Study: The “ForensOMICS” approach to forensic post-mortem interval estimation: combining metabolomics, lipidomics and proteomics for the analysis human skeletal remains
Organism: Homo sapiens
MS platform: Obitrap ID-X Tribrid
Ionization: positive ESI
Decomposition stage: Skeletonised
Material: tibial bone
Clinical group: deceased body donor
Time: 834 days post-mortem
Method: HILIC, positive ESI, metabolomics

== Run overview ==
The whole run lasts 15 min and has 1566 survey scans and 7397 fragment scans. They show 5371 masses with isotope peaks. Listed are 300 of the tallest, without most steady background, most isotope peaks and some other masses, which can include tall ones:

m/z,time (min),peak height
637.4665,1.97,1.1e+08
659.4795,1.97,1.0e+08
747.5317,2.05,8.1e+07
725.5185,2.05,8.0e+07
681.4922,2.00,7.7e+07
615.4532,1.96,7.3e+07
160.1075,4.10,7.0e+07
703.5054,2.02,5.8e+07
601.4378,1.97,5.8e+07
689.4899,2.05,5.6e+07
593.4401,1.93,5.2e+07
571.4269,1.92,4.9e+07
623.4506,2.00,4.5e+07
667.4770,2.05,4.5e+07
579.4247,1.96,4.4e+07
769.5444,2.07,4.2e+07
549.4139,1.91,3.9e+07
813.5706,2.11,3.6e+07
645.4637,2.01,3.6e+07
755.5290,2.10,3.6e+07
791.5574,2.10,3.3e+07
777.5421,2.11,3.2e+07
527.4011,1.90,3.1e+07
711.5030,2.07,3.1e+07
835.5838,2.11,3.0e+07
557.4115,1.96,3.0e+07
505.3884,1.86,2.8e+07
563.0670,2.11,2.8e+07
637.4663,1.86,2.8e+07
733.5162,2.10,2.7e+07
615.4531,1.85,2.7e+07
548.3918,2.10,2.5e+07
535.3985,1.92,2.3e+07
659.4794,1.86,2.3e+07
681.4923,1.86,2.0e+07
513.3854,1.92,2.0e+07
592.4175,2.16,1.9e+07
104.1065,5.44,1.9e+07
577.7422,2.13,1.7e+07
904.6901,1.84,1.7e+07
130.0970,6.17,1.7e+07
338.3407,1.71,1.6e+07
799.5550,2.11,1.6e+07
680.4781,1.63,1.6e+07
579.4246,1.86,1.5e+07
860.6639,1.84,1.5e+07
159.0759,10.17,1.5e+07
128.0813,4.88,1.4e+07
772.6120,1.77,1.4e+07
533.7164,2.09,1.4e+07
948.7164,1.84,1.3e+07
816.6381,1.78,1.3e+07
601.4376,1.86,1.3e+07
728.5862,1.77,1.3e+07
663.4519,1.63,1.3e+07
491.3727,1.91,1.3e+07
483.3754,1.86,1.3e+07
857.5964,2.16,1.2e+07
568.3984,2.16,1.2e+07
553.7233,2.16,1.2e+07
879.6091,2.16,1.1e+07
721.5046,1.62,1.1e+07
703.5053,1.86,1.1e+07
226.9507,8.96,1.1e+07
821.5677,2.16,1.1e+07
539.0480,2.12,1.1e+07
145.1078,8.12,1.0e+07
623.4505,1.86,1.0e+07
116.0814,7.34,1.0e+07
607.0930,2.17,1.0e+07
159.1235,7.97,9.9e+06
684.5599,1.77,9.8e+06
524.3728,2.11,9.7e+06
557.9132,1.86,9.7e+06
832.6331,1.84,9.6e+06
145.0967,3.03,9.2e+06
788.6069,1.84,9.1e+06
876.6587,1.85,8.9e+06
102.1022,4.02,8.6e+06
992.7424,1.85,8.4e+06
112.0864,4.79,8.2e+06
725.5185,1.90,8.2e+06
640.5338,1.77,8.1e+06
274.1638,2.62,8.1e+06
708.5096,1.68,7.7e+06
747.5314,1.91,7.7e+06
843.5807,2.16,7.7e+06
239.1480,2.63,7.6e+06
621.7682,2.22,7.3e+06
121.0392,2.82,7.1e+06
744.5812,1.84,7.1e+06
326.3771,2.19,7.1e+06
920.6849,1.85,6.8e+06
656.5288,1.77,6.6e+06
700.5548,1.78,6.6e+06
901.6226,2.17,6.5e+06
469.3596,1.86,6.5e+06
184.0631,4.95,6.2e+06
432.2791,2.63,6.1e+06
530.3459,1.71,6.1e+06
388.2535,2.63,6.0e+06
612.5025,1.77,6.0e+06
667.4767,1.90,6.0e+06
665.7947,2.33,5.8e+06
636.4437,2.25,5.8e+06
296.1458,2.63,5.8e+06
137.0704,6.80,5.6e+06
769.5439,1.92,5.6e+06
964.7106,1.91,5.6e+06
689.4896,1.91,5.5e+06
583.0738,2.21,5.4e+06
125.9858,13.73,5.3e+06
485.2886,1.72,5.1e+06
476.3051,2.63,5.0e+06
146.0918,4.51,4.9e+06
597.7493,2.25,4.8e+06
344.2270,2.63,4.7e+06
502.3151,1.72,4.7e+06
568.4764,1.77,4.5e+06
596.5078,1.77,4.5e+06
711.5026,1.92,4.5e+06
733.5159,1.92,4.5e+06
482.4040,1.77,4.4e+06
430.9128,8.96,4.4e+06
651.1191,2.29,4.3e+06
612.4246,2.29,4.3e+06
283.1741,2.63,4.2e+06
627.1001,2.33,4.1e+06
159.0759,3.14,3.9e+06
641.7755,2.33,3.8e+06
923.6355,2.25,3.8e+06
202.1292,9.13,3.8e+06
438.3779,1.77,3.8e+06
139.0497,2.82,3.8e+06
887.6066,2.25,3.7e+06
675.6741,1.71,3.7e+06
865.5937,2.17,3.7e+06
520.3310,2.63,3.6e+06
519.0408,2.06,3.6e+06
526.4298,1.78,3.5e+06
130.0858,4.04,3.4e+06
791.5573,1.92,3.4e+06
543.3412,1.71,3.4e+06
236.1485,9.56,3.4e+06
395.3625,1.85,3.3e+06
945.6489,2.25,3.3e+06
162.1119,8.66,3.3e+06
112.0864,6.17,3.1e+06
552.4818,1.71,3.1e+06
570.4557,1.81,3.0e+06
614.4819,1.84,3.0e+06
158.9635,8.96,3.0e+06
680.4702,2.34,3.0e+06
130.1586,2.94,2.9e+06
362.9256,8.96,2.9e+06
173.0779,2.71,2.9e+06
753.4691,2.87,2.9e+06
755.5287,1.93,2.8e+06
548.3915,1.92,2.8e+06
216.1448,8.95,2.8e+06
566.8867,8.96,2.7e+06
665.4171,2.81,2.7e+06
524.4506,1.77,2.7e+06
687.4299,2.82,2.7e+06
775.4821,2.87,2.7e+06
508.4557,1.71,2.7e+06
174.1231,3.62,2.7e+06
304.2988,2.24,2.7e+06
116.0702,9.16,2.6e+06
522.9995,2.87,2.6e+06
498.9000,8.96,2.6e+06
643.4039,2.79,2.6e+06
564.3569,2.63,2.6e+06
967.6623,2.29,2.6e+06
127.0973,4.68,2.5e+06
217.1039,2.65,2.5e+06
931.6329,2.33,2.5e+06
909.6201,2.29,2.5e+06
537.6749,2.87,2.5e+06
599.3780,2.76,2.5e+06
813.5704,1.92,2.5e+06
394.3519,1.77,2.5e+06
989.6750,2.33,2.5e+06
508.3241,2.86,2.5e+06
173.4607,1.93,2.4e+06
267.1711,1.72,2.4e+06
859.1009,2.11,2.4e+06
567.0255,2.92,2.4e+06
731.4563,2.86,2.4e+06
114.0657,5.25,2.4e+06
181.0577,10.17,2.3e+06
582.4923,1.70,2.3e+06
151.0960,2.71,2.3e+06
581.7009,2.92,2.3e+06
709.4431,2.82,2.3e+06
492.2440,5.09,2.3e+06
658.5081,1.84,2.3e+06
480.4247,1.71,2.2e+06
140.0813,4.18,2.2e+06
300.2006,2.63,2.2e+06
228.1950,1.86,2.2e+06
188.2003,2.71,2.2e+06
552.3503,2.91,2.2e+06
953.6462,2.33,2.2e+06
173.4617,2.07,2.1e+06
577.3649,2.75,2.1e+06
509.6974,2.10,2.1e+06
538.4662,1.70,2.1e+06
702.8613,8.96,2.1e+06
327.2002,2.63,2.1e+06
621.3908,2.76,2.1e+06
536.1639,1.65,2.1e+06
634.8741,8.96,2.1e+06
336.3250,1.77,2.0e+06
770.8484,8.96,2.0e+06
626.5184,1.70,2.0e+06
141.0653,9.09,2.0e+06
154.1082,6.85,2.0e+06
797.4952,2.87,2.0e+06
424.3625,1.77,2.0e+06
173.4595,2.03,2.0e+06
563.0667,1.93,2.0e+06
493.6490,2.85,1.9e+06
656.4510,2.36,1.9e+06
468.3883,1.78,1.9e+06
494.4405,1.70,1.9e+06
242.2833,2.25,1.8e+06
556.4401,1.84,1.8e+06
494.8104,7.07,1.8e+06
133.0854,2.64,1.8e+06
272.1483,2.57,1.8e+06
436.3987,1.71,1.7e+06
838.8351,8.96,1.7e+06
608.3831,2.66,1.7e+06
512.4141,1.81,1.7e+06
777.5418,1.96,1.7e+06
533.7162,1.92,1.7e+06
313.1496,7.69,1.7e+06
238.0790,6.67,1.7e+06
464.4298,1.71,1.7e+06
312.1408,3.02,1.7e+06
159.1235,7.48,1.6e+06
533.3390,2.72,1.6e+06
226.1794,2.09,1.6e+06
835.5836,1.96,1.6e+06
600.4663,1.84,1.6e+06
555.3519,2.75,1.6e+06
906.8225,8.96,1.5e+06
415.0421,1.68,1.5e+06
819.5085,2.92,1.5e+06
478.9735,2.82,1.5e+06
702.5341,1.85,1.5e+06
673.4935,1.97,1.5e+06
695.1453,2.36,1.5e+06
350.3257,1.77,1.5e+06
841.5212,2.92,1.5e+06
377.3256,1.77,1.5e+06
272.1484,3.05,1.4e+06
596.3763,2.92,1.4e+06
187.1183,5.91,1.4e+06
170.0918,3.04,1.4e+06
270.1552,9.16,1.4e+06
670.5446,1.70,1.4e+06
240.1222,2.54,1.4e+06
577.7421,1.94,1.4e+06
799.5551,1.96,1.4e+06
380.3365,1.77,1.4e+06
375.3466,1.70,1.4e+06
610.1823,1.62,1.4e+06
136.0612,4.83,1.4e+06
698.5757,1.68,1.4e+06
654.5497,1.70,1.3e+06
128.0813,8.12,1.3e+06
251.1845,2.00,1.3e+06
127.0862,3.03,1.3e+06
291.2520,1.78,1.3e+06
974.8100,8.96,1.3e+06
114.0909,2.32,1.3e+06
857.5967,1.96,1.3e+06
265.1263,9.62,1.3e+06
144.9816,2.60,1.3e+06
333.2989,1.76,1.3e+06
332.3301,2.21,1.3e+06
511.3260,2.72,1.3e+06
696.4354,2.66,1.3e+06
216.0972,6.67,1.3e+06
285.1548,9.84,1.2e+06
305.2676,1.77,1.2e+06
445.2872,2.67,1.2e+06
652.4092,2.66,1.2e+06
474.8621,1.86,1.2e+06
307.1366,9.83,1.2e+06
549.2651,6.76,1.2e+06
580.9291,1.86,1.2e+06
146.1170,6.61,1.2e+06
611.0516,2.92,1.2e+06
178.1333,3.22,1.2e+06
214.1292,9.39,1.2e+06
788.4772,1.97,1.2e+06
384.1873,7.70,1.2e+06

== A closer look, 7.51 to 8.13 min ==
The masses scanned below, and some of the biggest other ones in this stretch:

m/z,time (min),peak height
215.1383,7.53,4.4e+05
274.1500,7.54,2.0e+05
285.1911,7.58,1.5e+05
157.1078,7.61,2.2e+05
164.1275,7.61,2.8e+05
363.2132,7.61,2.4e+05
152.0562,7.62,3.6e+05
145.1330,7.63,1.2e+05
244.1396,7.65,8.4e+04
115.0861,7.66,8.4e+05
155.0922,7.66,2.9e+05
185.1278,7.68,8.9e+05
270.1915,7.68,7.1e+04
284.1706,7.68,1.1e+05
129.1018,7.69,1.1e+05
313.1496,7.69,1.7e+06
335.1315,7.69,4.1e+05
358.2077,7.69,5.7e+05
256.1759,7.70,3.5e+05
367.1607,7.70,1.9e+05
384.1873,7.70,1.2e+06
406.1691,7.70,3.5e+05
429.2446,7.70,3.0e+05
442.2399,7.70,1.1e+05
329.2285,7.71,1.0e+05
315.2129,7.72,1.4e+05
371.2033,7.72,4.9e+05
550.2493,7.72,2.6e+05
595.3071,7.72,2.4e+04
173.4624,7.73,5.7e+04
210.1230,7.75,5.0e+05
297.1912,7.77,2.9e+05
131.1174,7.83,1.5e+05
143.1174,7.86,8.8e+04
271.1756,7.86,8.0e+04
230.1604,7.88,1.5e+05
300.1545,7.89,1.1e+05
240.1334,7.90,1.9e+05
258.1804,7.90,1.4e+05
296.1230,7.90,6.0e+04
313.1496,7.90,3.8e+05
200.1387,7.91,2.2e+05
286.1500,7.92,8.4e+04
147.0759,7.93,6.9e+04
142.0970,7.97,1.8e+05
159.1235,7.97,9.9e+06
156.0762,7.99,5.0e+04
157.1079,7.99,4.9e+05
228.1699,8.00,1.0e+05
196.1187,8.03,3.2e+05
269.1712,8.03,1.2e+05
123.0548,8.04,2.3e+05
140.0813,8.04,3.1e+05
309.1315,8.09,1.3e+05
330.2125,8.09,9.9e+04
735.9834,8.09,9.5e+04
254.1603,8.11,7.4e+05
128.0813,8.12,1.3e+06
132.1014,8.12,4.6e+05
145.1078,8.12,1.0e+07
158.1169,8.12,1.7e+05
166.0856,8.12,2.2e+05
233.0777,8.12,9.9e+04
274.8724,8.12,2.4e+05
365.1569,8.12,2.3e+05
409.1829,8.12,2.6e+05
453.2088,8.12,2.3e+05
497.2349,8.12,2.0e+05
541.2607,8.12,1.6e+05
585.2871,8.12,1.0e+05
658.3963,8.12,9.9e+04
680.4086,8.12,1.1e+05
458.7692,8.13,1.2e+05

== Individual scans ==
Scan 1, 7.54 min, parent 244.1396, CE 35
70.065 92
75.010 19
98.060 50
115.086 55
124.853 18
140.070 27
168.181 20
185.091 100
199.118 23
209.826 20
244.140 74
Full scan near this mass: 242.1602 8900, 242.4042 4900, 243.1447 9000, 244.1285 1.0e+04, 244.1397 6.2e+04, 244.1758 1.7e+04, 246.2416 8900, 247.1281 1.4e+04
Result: Ion C9H18N5O3+, likely [M+H]+ of C9H17N5O3; structure open. This scan alone may not settle the call.
Candidates for C9H14N4O3 [M+NH4]+, with the chance of each:
  Carnosine, NCCC(=O)NC(Cc1cnc[nH]1)C(=O)O (0.16)
  not listed (0.84)

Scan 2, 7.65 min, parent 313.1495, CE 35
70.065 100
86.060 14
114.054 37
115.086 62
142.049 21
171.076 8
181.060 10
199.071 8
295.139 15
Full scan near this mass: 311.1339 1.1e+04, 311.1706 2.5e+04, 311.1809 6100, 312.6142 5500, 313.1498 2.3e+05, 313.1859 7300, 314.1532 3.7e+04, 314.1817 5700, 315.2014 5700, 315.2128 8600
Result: Composition C13H21N4O5+; not identified further.

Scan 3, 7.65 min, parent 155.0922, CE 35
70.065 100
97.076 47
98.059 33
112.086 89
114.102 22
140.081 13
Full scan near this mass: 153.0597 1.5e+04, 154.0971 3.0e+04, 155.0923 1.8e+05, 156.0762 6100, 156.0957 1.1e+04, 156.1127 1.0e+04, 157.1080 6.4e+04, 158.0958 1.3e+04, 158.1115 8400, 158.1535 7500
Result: Assigned ions: 112.086 C5H10N3+, 97.076 C5H9N2+, 70.065 C4H8N+. Composition C6H11N4O+; not identified further.
Candidates for C6H10N4O [M+H]+, with the chance of each:
  N=c1c[n+](N2CCCC2)[n-]o1 (0.10)
  not listed (0.90)

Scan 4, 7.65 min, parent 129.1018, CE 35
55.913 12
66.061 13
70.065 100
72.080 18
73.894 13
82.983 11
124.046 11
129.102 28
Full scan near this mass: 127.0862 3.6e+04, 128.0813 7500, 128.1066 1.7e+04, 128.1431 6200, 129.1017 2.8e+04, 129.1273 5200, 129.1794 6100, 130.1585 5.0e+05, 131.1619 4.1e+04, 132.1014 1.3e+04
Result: Composition C6H13N2O+; not identified further. May be an in-source fragment.

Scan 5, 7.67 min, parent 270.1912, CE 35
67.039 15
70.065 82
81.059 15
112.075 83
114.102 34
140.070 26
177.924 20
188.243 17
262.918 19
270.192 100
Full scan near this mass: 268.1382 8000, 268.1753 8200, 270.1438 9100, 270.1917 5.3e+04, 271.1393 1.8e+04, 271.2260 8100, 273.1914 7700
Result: Assigned product ions: 140.070 C7H10NO2+, 114.102 C5H12N3+, 112.075 C6H10NO+, 70.065 C4H8N+. Ion C12H24N5O2+, likely [M+H]+ of C12H23N5O2; structure open.
Candidates for C12H23N5O2 [M+H]+, with the chance of each:
  CC(=O)N1CCCC1C(=O)NCCCCNC(=N)N (in silico) (0.14)
  not listed (0.86)

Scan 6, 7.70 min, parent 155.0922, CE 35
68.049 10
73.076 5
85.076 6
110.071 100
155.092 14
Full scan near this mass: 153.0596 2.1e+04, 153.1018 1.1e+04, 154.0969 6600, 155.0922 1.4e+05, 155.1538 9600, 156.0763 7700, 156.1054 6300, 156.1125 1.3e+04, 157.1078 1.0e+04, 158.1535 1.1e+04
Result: Fragment formulas: 110.071 C5H8N3+, 68.049 C4H6N+. Composition C6H11N4O+; not identified further.

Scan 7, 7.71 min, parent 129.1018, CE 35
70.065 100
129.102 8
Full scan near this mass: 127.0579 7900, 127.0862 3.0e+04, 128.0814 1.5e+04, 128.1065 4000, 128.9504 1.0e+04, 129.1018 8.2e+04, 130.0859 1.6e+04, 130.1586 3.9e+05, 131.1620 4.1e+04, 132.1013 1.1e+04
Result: Composition C6H13N2O+; not identified further. May be an in-source fragment.

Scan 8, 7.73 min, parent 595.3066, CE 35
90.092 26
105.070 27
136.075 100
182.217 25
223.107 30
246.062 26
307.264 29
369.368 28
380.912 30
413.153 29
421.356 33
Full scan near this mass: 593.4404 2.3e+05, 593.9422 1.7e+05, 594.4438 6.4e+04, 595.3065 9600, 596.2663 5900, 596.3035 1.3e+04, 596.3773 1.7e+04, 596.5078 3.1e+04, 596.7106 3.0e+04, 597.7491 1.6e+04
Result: Ion C27H43N6O9+, likely [M+NH4]+ of C27H39N5O9; structure open. This scan alone may not settle the call.

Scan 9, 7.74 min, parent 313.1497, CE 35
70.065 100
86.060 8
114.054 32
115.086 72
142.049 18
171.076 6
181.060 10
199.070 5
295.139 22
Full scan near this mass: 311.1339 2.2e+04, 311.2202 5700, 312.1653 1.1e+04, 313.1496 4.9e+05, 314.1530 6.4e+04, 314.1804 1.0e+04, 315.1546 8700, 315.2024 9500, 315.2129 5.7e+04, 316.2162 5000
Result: Assigned ions: 295.139 C13H19N4O4+, 115.086 C5H11N2O+, 114.054 C5H8NO2+, 70.065 C4H8N+. Composition C13H21N4O5+; not identified further.

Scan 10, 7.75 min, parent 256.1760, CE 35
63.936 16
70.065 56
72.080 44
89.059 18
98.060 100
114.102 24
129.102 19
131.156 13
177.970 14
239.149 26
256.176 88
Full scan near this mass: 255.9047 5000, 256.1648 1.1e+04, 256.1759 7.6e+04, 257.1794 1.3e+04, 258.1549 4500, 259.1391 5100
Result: Fragments: 98.060 C5H8NO+, 72.080 C4H10N+, 70.065 C4H8N+. Ion C11H22N5O2+, likely [M+H]+ of C11H21N5O2; structure open.
Candidates for C11H21N5O2 [M+H]+, with the chance of each:
  NC(N)=NCCCCNC(=O)C1CCCN1C=O (0.34)
  not listed (0.66)

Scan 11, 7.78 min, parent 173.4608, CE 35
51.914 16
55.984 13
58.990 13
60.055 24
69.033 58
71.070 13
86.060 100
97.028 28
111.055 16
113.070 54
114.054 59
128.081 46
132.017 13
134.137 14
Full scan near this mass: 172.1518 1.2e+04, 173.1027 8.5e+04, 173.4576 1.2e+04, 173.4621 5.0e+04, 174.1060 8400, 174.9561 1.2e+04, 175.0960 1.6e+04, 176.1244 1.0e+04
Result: Unassigned. The spectrum may be mixed.

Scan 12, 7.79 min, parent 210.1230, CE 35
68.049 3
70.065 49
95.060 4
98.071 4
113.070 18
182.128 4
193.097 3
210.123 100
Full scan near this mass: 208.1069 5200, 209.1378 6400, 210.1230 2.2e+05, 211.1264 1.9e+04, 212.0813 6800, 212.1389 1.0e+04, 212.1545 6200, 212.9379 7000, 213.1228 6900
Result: Assigned product ions: 113.070 C5H9N2O+, 98.071 C4H8N3+, 70.065 C4H8N+. Ion C10H16N3O2+, likely [M+H]+ of C10H15N3O2; structure open.

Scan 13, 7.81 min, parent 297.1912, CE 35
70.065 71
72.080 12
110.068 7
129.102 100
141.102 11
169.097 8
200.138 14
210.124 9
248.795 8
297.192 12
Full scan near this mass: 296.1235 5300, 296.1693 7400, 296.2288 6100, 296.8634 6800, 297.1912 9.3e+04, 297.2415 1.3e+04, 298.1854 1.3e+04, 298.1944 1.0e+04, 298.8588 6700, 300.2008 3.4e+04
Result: Ion C14H25N4O3+, likely [M+H]+ of C14H24N4O3; structure open.

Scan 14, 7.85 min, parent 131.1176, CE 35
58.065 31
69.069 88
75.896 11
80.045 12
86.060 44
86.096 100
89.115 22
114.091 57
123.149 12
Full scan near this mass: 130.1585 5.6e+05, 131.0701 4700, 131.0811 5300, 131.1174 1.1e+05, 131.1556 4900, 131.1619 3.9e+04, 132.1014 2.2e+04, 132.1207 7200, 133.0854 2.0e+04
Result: Fragments: 114.091 C6H12NO+, 86.096 C5H12N+, 69.069 C5H9+. Ion C6H15N2O+, likely [M+H]+ of C6H14N2O; structure open.
Candidates for C6H14N2O [M+H]+, with the chance of each:
  N-(5-aminopentyl)formamide, NCCCCCNC=O (0.34)
  not listed (0.66)

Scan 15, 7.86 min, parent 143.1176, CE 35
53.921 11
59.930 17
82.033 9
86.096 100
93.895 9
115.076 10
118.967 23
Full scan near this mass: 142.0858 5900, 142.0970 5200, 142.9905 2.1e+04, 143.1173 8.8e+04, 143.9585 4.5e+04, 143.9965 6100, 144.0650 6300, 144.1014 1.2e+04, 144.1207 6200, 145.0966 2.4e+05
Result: Composition C7H15N2O+; not identified further. May be an in-source fragment.

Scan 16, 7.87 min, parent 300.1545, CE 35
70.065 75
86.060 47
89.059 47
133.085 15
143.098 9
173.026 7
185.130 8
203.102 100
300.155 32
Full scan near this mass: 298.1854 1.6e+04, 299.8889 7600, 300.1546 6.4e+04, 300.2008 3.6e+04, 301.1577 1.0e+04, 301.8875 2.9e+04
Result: Fragment formulas: 203.102 C8H15N2O4+, 70.065 C4H8N+. Ion C13H22N3O5+, likely [M+H]+ of C13H21N3O5; structure open.

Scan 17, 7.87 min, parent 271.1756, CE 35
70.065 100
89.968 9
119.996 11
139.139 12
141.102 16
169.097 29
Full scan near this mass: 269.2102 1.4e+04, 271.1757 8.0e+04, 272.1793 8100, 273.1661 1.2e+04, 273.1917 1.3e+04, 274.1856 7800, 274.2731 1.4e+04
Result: Assigned product ions: 169.097 C8H13N2O2+, 141.102 C7H13N2O+, 70.065 C4H8N+. Ion C12H23N4O3+, likely [M+H]+ of C12H22N4O3; structure open.

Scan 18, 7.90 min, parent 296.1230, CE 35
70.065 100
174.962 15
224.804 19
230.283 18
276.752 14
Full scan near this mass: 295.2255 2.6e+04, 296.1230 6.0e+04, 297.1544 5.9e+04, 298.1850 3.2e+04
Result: Composition C13H18N3O5+; not identified further.

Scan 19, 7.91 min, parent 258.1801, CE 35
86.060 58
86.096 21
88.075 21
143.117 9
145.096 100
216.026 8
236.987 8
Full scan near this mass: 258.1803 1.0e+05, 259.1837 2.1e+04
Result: Fragment formulas: 145.096 C6H13N2O2+, 88.075 C4H10NO+, 86.096 C5H12N+, 86.060 C4H8NO+. Ion C12H24N3O3+, likely [M+H]+ of C12H23N3O3; structure open.

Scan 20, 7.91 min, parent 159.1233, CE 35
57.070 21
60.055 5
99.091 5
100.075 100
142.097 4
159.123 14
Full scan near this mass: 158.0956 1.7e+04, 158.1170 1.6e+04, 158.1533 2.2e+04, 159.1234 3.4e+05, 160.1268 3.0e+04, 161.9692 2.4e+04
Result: Fragments: 142.097 C6H12N3O+, 100.075 C5H10NO+, 99.091 C5H11N2+, 57.070 C4H9+. Ion C6H15N4O+, likely [M+H]+ of C6H14N4O; structure open.

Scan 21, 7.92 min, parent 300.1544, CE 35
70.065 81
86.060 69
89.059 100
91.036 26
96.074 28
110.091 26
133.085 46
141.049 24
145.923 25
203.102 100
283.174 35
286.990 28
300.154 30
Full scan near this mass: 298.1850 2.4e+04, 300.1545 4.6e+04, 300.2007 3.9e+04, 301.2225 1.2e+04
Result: Assigned ions: 203.102 C8H15N2O4+, 89.059 C4H9O2+. Ion C13H22N3O5+, likely [M+H]+ of C13H21N3O5; structure open.

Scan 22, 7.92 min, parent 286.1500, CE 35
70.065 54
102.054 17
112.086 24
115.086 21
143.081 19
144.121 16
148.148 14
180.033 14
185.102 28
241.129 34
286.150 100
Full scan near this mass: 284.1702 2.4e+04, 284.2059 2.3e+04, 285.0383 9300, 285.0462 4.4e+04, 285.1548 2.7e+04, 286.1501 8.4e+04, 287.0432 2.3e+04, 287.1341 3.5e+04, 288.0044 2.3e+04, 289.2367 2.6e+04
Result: Assigned ions: 241.129 C10H17N4O3+, 185.102 C7H13N4O2+, 70.065 C4H8N+. Tentative composition C11H20N5O4+.

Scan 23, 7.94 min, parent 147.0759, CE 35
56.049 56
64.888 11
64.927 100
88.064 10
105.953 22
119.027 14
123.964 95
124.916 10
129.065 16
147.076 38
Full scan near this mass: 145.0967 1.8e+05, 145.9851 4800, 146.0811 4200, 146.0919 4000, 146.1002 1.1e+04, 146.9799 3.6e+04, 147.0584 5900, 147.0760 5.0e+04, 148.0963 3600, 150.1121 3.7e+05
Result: Tentative composition C5H11N2O3+. This scan alone may not settle the call. Some main peaks are unassigned, so the spectrum may be mixed.

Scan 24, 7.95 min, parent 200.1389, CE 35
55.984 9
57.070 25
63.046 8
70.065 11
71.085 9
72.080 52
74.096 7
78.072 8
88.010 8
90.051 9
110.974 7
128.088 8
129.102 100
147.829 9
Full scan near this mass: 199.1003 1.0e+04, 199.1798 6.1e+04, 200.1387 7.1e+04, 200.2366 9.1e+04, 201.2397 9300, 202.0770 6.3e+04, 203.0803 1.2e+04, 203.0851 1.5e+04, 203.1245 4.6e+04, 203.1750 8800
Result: Fragments: 129.102 C6H13N2O+, 72.080 C4H10N+, 70.065 C4H8N+, 57.070 C4H9+. Composition C9H18N3O2+; not identified further.

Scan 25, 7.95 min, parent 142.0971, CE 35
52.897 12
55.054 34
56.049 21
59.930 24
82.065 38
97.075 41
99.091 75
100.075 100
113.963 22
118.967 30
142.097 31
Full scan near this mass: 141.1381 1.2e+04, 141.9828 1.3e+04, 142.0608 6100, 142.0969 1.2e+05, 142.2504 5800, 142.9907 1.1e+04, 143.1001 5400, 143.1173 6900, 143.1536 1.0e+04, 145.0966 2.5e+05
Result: Assigned ions: 100.075 C5H10NO+, 99.091 C5H11N2+. Composition C6H12N3O+; not identified further.

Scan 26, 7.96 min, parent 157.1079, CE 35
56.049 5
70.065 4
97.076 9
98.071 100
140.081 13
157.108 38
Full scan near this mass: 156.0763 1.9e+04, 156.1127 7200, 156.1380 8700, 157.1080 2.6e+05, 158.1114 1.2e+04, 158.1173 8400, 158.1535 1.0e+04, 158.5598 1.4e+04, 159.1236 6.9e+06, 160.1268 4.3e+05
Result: Peaks explained: 140.081 C6H10N3O+, 98.071 C4H8N3+. Composition C6H13N4O+; not identified further.
Candidates for C6H12N4O [M+H]+, with the chance of each:
  3-(4,5-dihydro-1H-imidazol-2-ylamino)propanamide, NC(=O)CCNC1=NCCN1 (0.15)
  NC(=O)CC1CCN=C(N)N1 (in silico) (0.04)
  NC(=O)CCN1CCN=C1N (in silico) (0.04)
  not listed (0.77)

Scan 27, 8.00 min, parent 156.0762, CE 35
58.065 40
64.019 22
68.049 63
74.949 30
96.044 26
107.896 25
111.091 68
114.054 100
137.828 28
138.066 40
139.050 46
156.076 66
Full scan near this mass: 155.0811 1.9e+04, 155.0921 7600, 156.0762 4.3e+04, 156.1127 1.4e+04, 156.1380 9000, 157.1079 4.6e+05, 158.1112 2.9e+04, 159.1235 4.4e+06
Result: Fragment formulas: 114.054 C5H8NO2+, 68.049 C4H6N+. Composition C6H10N3O2+; not identified further.

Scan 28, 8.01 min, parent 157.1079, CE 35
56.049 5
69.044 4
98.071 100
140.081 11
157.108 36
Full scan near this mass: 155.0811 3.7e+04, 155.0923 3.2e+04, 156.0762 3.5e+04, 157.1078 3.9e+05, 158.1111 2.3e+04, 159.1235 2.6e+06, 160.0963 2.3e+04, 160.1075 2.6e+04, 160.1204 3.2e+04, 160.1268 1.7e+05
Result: Composition C6H13N4O+; not identified further.
Candidates for C6H12N4O [M+H]+, with the chance of each:
  3-(4,5-dihydro-1H-imidazol-2-ylamino)propanamide, NC(=O)CCNC1=NCCN1 (0.15)
  NC(=O)CC1CCN=C(N)N1 (in silico) (0.04)
  NC(=O)CCN1CCN=C1N (in silico) (0.04)
  not listed (0.77)

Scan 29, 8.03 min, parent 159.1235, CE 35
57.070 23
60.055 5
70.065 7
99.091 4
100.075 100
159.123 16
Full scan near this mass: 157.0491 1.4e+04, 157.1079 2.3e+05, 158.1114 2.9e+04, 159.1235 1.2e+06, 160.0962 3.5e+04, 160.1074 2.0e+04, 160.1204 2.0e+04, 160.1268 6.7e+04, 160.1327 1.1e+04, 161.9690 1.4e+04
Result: Fragment formulas: 100.075 C5H10NO+, 57.070 C4H9+. Ion C6H15N4O+, likely [M+H]+ of C6H14N4O; structure open.

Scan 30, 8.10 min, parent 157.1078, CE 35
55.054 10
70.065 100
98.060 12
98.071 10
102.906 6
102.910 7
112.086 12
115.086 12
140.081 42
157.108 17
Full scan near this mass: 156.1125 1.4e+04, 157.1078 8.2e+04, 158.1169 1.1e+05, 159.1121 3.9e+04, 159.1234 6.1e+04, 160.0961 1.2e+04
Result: Assigned product ions: 140.081 C6H10N3O+, 115.086 C5H11N2O+, 112.086 C5H10N3+, 70.065 C4H8N+. Composition C6H13N4O+; not identified further.

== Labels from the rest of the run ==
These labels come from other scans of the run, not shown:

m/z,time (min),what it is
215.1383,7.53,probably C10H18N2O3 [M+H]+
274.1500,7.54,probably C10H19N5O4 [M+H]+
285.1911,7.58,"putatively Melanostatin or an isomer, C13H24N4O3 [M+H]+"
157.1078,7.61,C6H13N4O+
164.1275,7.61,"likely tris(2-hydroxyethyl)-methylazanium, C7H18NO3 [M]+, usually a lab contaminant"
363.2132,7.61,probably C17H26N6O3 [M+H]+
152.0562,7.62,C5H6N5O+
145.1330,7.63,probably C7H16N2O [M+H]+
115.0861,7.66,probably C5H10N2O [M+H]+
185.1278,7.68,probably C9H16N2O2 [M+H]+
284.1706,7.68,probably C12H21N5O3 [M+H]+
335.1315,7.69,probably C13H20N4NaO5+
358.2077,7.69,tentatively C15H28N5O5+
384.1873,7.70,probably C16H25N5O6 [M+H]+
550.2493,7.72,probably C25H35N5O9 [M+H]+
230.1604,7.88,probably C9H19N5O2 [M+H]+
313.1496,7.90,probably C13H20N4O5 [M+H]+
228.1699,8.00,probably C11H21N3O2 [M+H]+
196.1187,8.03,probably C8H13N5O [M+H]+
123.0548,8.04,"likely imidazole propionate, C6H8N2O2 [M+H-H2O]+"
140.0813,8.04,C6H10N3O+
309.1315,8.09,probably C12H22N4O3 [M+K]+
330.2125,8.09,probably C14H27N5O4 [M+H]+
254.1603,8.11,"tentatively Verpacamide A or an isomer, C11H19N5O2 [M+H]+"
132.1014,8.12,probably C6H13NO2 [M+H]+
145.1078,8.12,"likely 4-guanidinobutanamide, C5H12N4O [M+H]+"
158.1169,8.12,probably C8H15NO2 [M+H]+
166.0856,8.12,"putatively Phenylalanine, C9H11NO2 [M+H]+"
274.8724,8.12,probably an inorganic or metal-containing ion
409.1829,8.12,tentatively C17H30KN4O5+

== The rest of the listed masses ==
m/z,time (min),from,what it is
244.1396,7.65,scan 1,probably C9H17N5O3 [M+H]+
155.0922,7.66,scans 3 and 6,C6H11N4O+
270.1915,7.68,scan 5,probably C12H23N5O2 [M+H]+
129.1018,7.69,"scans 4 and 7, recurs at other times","C6H13N2O+ (perhaps background, or a peak's tail)"
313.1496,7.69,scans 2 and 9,C13H21N4O5+
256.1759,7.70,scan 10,probably C11H21N5O2 [M+H]+
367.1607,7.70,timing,probably [M+H-NH3]+ of the molecule that gives 384.1873 (C16H25N5O6)
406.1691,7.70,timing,probably [M+Na]+ of the molecule that gives 384.1873 (C16H25N5O6)
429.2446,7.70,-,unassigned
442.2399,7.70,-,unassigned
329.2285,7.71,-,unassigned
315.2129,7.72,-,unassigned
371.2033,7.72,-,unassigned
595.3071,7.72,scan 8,probably C27H39N5O9 [M+NH4]+
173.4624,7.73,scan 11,unassigned
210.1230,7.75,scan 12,probably C10H15N3O2 [M+H]+
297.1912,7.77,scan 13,probably C14H24N4O3 [M+H]+
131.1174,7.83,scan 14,probably C6H14N2O [M+H]+
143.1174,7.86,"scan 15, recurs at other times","C7H15N2O+ (perhaps background, or a peak's tail)"
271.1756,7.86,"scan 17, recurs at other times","probably C12H22N4O3 [M+H]+ (perhaps background, or a peak's tail)"
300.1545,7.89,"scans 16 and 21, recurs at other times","probably C13H21N3O5 [M+H]+ (perhaps background, or a peak's tail)"
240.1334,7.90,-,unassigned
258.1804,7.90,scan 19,probably C12H23N3O3 [M+H]+
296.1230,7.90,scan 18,C13H18N3O5+
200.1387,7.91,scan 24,C9H18N3O2+
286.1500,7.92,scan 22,tentatively C11H20N5O4+
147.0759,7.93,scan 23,tentatively C5H11N2O3+ (the spectrum may be mixed)
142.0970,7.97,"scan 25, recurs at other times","C6H12N3O+ (perhaps background, or a peak's tail)"
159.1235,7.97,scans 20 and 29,probably C6H14N4O [M+H]+
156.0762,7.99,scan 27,C6H10N3O2+
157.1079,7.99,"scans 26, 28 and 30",C6H13N4O+
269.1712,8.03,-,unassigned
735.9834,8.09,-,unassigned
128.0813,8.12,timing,probably [M+H-NH3]+ of the molecule that gives 145.1078 (likely 4-guanidinobutanamide)
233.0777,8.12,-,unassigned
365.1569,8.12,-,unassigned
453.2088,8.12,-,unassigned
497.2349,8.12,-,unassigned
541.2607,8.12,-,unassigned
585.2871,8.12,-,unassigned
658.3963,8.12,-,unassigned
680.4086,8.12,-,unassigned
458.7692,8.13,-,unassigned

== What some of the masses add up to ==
- At 7.70 min, 3 masses probably come from one molecule, C16H25N5O6: 384.1873 [M+H]+, 406.1691 [M+Na]+ and 367.1607 [M+H-NH3]+.
- At 8.12 min, 2 masses probably come from one molecule, likely 4-guanidinobutanamide (C5H12N4O): 145.1078 [M+H]+ and 128.0813 [M+H-NH3]+.